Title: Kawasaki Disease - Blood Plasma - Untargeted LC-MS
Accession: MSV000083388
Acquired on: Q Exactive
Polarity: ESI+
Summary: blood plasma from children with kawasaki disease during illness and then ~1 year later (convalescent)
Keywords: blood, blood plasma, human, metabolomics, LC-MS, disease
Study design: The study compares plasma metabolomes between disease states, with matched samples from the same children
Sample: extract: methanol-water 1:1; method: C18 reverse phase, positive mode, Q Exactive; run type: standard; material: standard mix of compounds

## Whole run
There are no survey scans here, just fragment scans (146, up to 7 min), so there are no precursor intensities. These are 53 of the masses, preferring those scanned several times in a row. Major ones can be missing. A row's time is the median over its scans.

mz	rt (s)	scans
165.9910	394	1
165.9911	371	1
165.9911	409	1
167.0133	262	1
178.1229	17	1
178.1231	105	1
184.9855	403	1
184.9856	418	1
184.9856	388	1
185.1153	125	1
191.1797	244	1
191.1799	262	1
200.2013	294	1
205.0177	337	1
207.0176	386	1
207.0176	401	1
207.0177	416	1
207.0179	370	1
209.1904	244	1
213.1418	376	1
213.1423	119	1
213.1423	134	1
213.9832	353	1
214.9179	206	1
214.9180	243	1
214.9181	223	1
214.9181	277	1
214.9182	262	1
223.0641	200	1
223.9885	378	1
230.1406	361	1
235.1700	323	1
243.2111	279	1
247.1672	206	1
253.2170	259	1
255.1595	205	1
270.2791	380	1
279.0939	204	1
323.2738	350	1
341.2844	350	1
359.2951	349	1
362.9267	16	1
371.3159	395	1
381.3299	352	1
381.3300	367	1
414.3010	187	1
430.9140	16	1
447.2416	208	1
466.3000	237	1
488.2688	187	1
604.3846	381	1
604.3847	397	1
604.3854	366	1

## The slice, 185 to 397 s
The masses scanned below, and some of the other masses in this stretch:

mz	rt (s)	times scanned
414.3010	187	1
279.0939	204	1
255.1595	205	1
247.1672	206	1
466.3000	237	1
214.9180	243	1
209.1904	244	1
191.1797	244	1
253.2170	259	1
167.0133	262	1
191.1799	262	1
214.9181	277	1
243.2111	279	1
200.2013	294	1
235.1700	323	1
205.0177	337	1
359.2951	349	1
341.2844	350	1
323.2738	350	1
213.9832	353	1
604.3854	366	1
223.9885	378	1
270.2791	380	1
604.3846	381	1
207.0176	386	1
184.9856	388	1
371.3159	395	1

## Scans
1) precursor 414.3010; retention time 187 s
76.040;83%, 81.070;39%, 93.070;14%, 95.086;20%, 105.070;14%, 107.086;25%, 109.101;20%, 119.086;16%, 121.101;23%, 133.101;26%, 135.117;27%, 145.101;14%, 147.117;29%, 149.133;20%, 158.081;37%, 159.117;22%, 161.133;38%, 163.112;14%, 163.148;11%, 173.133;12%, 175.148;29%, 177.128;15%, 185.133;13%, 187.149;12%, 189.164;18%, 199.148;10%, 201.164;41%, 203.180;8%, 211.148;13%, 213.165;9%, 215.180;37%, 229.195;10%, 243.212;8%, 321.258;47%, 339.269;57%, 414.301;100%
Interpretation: The ion is C26H40NO3+. Confidence 1.00. Class: Steroids and steroid derivatives.
Peak formulas, by exact mass:
  414.301 C26H40NO3+ precursor
  339.269 C24H35O+ (loss of C2H5NO2)
  321.258 C24H33+ (loss of C2H7NO3)
  243.212 C18H27+ (loss of C8H13NO3)
  229.195 C17H25+ (loss of C9H15NO3)
  215.180 C16H23+ (loss of C10H17NO3)
  213.165 C16H21+
  211.148 C16H19+
  203.180 C15H23+
  201.164 C15H21+
  199.148 C15H19+
  189.164 C14H21+
  187.149 C14H19+
  185.133 C14H17+
  177.128 C12H17O+
  175.148 C13H19+
  173.133 C13H17+
  163.148 C12H19+
  163.112 C11H15O+
  161.133 C12H17+
  159.117 C12H15+
  158.081 C7H12NO3+
  149.133 C11H17+
  147.117 C11H15+
  145.101 C11H13+
  135.117 C10H15+
  133.101 C10H13+
  121.101 C9H13+
  119.086 C9H11+
  109.101 C8H13+
  107.086 C8H11+
  105.070 C8H9+
  95.086 C7H11+
  93.070 C7H9+
  81.070 C6H9+
  76.040 C2H6NO2+

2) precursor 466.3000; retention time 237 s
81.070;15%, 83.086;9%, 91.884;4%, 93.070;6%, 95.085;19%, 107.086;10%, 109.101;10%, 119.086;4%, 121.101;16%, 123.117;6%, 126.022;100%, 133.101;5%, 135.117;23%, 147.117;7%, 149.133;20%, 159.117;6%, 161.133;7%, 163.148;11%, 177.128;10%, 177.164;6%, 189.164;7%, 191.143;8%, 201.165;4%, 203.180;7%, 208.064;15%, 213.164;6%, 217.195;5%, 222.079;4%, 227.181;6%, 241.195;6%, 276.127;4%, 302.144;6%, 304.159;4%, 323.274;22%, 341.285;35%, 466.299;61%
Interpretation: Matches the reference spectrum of Taurolithocholic acid. Formula C26H45NO5S, ion [M+H-H2O]+, structure C1CC(O)CC2CCC3C(CCC4(C)C(C(C)CCC(=O)NCCS(=O)(=O)O)CCC34)C12C. Compound class: Lipids and lipid-like molecules > Steroids and steroid derivatives.
Peak formulas, by exact mass:
  466.299 C26H44NO4S+ precursor
  341.285 C24H37O+ (loss of C2H7NO3S)
  323.274 C24H35+
  302.144 C14H24NO4S+ (loss of C12H20)
  276.127 C12H22NO4S+ (loss of C14H22)
  241.195 C18H25+
  227.181 C17H23+
  222.079 C8H16NO4S+
  217.195 C16H25+
  213.164 C16H21+
  208.064 C7H14NO4S+ (piece *C(C)CCC(=O)NCCS(=O)(=O)O)
  203.180 C15H23+
  201.165 C15H21+
  191.143 C13H19O+
  189.164 C14H21+
  177.164 C13H21+
  177.128 C12H17O+
  163.148 C12H19+
  161.133 C12H17+
  159.117 C12H15+
  149.133 C11H17+
  147.117 C11H15+
  135.117 C10H15+
  133.101 C10H13+
  126.022 C2H8NO3S+
  123.117 C9H15+
  121.101 C9H13+
  119.086 C9H11+
  109.101 C8H13+
  107.086 C8H11+
  95.085 C7H11+
  93.070 C7H9+
  83.086 C6H11+
  81.070 C6H9+

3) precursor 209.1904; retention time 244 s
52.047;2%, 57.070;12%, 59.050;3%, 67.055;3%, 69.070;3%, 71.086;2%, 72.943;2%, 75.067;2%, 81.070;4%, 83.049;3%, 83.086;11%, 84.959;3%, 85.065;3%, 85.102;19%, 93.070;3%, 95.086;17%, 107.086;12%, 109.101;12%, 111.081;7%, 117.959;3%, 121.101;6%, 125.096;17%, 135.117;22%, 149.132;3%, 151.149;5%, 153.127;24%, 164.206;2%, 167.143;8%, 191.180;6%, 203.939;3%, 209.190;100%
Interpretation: The ion is C14H25O+. Confidence 1.00.
Peak formulas, by exact mass:
  209.190 C14H25O+ precursor
  191.180 C14H23+ (loss of H2O)
  167.143 C11H19O+ (loss of C3H6)
  153.127 C10H17O+ (loss of C4H8)
  151.149 C11H19+ (loss of C3H6O)
  135.117 C10H15+ (loss of C4H10O)
  125.096 C8H13O+ (loss of C6H12)
  121.101 C9H13+ (loss of C5H12O)
  111.081 C7H11O+ (loss of C7H14)
  109.101 C8H13+ (loss of C6H12O)
  107.086 C8H11+ (loss of C6H14O)
  95.086 C7H11+ (loss of C7H14O)
  93.070 C7H9+ (loss of C7H16O)
  85.102 C6H13+ (loss of C8H12O)
  85.065 C5H9O+ (loss of C9H16)
  83.086 C6H11+ (loss of C8H14O)
  83.049 C5H7O+ (loss of C9H18)
  81.070 C6H9+ (loss of C8H16O)
  71.086 C5H11+ (loss of C9H14O)
  69.070 C5H9+ (loss of C9H16O)
  67.055 C5H7+ (loss of C9H18O)
  59.050 C3H7O+ (loss of C11H18)
  57.070 C4H9+ (loss of C10H16O)

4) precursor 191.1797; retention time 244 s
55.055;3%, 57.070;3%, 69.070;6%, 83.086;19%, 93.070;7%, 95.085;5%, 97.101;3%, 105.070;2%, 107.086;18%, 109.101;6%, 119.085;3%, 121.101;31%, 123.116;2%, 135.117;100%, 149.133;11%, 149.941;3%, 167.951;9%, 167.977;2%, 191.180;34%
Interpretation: The ion is C14H23+. Confidence 1.00.
Possible structures for C14H24O [M+H-H2O]+ (probability):
  CC(C)=CC1(O)C2(C)CCC(C2)C1(C)C (0.08)
  2-methyl-4-(2,6,6-trimethylcyclohexen-1-yl)but-3-en-2-ol, CC1=C(C=CC(C)(C)O)C(C)(C)CCC1 (0.04)
  1,2,3,3,5,6-hexamethylbicyclo[2.2.2]oct-5-en-2-ol, CC1=C(C)C2(C)CCC1C(C)(C)C2(C)O (0.03)
  other (0.85)
Peak formulas, by exact mass:
  191.180 C14H23+ precursor
  149.133 C11H17+ (loss of C3H6)
  135.117 C10H15+ (loss of C4H8)
  121.101 C9H13+ (loss of C5H10)
  109.101 C8H13+ (loss of C6H10)
  107.086 C8H11+ (loss of C6H12)
  95.085 C7H11+ (loss of C7H12)
  93.070 C7H9+ (loss of C7H14)
  83.086 C6H11+ (loss of C8H12)
  69.070 C5H9+ (loss of C9H14)

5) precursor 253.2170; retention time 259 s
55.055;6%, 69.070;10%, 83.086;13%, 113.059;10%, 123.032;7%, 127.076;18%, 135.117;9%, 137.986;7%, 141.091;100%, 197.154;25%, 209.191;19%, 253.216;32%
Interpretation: The ion is C16H29O2+. Confidence 0.99.
Peak formulas, by exact mass:
  253.216 C16H29O2+ precursor
  209.191 C14H25O+ (loss of C2H4O)
  197.154 C12H21O2+ (loss of C4H8)
  141.091 C8H13O2+ (loss of C8H16)
  135.117 C10H15+ (loss of C6H14O2)
  127.076 C7H11O2+ (loss of C9H18)
  113.059 C6H9O2+ (loss of C10H20)
  83.086 C6H11+ (loss of C10H18O2)
  69.070 C5H9+ (loss of C11H20O2)
  55.055 C4H7+ (loss of C12H22O2)

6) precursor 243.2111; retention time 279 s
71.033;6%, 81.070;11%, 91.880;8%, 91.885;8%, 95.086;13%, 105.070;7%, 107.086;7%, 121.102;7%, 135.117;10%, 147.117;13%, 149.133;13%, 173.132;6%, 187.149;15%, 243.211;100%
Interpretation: The ion is C18H27+. Confidence 0.98.
Peak formulas, by exact mass:
  243.211 C18H27+ precursor
  187.149 C14H19+ (loss of C4H8)
  173.132 C13H17+ (loss of C5H10)
  149.133 C11H17+ (loss of C7H10)
  147.117 C11H15+ (loss of C7H12)
  135.117 C10H15+ (loss of C8H12)
  121.102 C9H13+ (loss of C9H14)
  107.086 C8H11+ (loss of C10H16)
  105.070 C8H9+ (loss of C10H18)
  95.086 C7H11+ (loss of C11H16)
  81.070 C6H9+ (loss of C12H18)

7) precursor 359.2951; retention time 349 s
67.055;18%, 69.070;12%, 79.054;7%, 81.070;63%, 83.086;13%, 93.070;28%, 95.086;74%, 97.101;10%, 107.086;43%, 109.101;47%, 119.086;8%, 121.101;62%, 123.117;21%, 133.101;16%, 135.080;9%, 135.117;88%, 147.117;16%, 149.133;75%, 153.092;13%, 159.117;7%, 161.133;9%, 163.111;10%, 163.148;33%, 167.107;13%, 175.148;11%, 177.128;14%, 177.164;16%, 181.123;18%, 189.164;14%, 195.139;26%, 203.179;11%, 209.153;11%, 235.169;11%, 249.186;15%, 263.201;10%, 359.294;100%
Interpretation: [M+H-H2O]+, C24H40O3, C12CCC3CC(O)CCC3(C)C1CCC1(C)C(C(C)CCC(=O)O)CCC21, Lithocholic acid [level 2].
Peak formulas, by exact mass:
  359.294 C24H39O2+ precursor
  263.201 C17H27O2+ (loss of C7H12)
  249.186 C16H25O2+ (loss of C8H14)
  235.169 C15H23O2+ (loss of C9H16)
  209.153 C13H21O2+ (loss of C11H18)
  203.179 C15H23+ (loss of C9H16O2)
  195.139 C12H19O2+ (loss of C12H20)
  189.164 C14H21+ (loss of C10H18O2)
  181.123 C11H17O2+ (loss of C13H22)
  177.164 C13H21+ (loss of C11H18O2)
  177.128 C12H17O+ (loss of C12H22O)
  175.148 C13H19+ (loss of C11H20O2)
  167.107 C10H15O2+ (loss of C14H24)
  163.148 C12H19+ (loss of C12H20O2)
  163.111 C11H15O+ (loss of C13H24O)
  161.133 C12H17+ (loss of C12H22O2)
  159.117 C12H15+
  153.092 C9H13O2+
  149.133 C11H17+
  147.117 C11H15+
  135.117 C10H15+
  135.080 C9H11O+
  133.101 C10H13+
  123.117 C9H15+
  121.101 C9H13+
  119.086 C9H11+
  109.101 C8H13+
  107.086 C8H11+
  97.101 C7H13+
  95.086 C7H11+
  93.070 C7H9+
  83.086 C6H11+
  81.070 C6H9+
  79.054 C6H7+
  69.070 C5H9+
  67.055 C5H7+

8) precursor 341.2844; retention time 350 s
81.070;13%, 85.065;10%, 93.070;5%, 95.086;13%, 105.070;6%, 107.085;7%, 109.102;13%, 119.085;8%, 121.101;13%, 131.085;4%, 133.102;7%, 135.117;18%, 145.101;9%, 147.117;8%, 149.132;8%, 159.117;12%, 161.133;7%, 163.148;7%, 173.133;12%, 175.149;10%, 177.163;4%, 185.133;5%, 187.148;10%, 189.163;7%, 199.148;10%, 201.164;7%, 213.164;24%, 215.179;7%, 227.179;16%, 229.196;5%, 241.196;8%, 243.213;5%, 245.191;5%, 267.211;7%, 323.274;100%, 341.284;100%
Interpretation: The ion is C24H37O+. Confidence 1.00. Class: Steroids and steroid derivatives.
Possible structures (probability):
  CC(CCC=O)C1CCC2C3CCC4CC(O)CCC4(C)C3=CCC12C as [M+H-H2O]+ (0.04)
  CC(=O)CCCC1CCC2C3CC=C4CC(O)CCC4(C)C3CCC12C as [M+H-H2O]+ (0.03)
  Lithocholic acid, CC(CCC(=O)O)C1CCC2C3CCC4CC(O)CCC4(C)C3CCC12C as [M+H-2H2O]+ (0.03)
  other (0.90)
Peak formulas, by exact mass:
  341.284 C24H37O+ precursor
  323.274 C24H35+ (loss of H2O)
  267.211 C20H27+ (loss of C4H10O)
  245.191 C17H25O+ (loss of C7H12)
  241.196 C18H25+ (loss of C6H12O)
  229.196 C17H25+ (loss of C7H12O)
  227.179 C17H23+ (loss of C7H14O)
  215.179 C16H23+ (loss of C8H14O)
  213.164 C16H21+ (loss of C8H16O)
  201.164 C15H21+ (loss of C9H16O)
  199.148 C15H19+ (loss of C9H18O)
  189.163 C14H21+ (loss of C10H16O)
  187.148 C14H19+ (loss of C10H18O)
  185.133 C14H17+ (loss of C10H20O)
  177.163 C13H21+ (loss of C11H16O)
  175.149 C13H19+ (loss of C11H18O)
  173.133 C13H17+ (loss of C11H20O)
  163.148 C12H19+ (loss of C12H18O)
  161.133 C12H17+ (loss of C12H20O)
  159.117 C12H15+ (loss of C12H22O)
  149.132 C11H17+ (loss of C13H20O)
  147.117 C11H15+ (loss of C13H22O)
  145.101 C11H13+ (loss of C13H24O)
  135.117 C10H15+
  133.102 C10H13+
  131.085 C10H11+
  121.101 C9H13+
  119.085 C9H11+
  109.102 C8H13+
  107.085 C8H11+
  105.070 C8H9+
  95.086 C7H11+
  93.070 C7H9+
  85.065 C5H9O+
  81.070 C6H9+

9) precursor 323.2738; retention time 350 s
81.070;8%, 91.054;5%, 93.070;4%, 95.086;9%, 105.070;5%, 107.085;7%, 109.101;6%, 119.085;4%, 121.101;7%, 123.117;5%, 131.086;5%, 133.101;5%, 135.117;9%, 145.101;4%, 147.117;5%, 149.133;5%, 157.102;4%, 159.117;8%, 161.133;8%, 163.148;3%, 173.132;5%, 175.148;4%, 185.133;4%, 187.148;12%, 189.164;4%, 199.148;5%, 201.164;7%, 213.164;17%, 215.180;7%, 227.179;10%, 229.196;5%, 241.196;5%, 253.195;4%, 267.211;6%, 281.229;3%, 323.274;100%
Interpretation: The ion is C24H35+. Confidence 0.94.
Peak formulas, by exact mass:
  323.274 C24H35+ precursor
  267.211 C20H27+ (loss of C4H8)
  253.195 C19H25+ (loss of C5H10)
  241.196 C18H25+ (loss of C6H10)
  229.196 C17H25+ (loss of C7H10)
  227.179 C17H23+ (loss of C7H12)
  215.180 C16H23+ (loss of C8H12)
  213.164 C16H21+ (loss of C8H14)
  201.164 C15H21+ (loss of C9H14)
  199.148 C15H19+ (loss of C9H16)
  189.164 C14H21+ (loss of C10H14)
  187.148 C14H19+ (loss of C10H16)
  185.133 C14H17+ (loss of C10H18)
  175.148 C13H19+ (loss of C11H16)
  173.132 C13H17+ (loss of C11H18)
  163.148 C12H19+ (loss of C12H16)
  161.133 C12H17+ (loss of C12H18)
  159.117 C12H15+ (loss of C12H20)
  157.102 C12H13+ (loss of C12H22)
  149.133 C11H17+ (loss of C13H18)
  147.117 C11H15+ (loss of C13H20)
  145.101 C11H13+ (loss of C13H22)
  135.117 C10H15+ (loss of C14H20)
  133.101 C10H13+ (loss of C14H22)
  131.086 C10H11+ (loss of C14H24)
  123.117 C9H15+
  121.101 C9H13+
  119.085 C9H11+
  109.101 C8H13+
  107.085 C8H11+
  105.070 C8H9+
  95.086 C7H11+
  93.070 C7H9+
  91.054 C7H7+
  81.070 C6H9+

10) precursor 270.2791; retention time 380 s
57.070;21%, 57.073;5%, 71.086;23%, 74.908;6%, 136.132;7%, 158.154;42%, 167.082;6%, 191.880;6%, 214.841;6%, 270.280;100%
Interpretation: Ion C17H36NO+, likely [M+H]+ of C17H35NO; structure open. Confidence 0.94.
Possible structures for C17H35NO [M+H]+ (probability):
  N,N-bis(2-ethylhexyl)formamide, CCCCC(CC)CN(C=O)CC(CC)CCCC (0.28)
  N,N-dioctylformamide, CCCCCCCCN(C=O)CCCCCCCC (0.06)
  N-octylnonanamide, CCCCCCCCNC(=O)CCCCCCCC (0.04)
  other (0.62)
Peak formulas, by exact mass:
  270.280 C17H36NO+ precursor
  158.154 C9H20NO+ (loss of C8H16)
  71.086 C5H11+ (loss of C12H25NO)
  57.070 C4H9+

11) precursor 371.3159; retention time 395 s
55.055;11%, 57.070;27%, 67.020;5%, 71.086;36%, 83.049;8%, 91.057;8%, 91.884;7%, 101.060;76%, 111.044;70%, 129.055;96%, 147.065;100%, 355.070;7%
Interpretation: [M+H]+, C22H42O4, C(C)CCC(CC)COC(=O)CCCCC(=O)OCC(CC)CCCC, Di(2-ethylhexyl) adipate [level 2].
Peak formulas, by exact mass:
  147.065 C6H11O4+
  129.055 C6H9O3+
  111.044 C6H7O2+
  101.060 C5H9O2+
  83.049 C5H7O+
  71.086 C5H11+
  57.070 C4H9+ (piece *CCCC)
  55.055 C4H7+

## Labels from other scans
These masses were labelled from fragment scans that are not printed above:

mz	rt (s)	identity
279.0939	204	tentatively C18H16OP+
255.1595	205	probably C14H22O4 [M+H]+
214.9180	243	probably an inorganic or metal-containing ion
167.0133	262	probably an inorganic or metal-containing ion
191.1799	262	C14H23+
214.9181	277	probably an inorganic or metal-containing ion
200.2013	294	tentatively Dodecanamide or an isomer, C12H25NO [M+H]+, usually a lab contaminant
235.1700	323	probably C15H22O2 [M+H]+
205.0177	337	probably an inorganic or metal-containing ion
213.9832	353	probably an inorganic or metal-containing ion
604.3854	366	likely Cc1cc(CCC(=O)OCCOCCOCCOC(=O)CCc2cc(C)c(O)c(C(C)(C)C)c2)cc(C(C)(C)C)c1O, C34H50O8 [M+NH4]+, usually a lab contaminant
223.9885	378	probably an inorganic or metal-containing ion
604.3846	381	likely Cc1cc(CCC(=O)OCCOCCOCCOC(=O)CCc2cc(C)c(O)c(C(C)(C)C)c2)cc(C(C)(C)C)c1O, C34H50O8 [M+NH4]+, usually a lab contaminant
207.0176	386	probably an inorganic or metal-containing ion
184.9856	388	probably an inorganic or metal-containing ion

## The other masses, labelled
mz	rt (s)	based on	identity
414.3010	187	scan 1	C26H40NO3+
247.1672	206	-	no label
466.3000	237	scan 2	putatively Taurolithocholic acid, C26H45NO5S [M+H-H2O]+
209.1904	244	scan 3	C14H25O+
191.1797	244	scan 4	C14H23+
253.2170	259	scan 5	C16H29O2+
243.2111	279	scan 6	C18H27+
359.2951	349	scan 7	putatively Lithocholic acid, C24H40O3 [M+H-H2O]+
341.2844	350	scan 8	C24H37O+
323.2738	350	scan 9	C24H35+
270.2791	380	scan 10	probably C17H35NO [M+H]+
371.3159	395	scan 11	putatively Di(2-ethylhexyl) adipate, C22H42O4 [M+H]+, usually a lab contaminant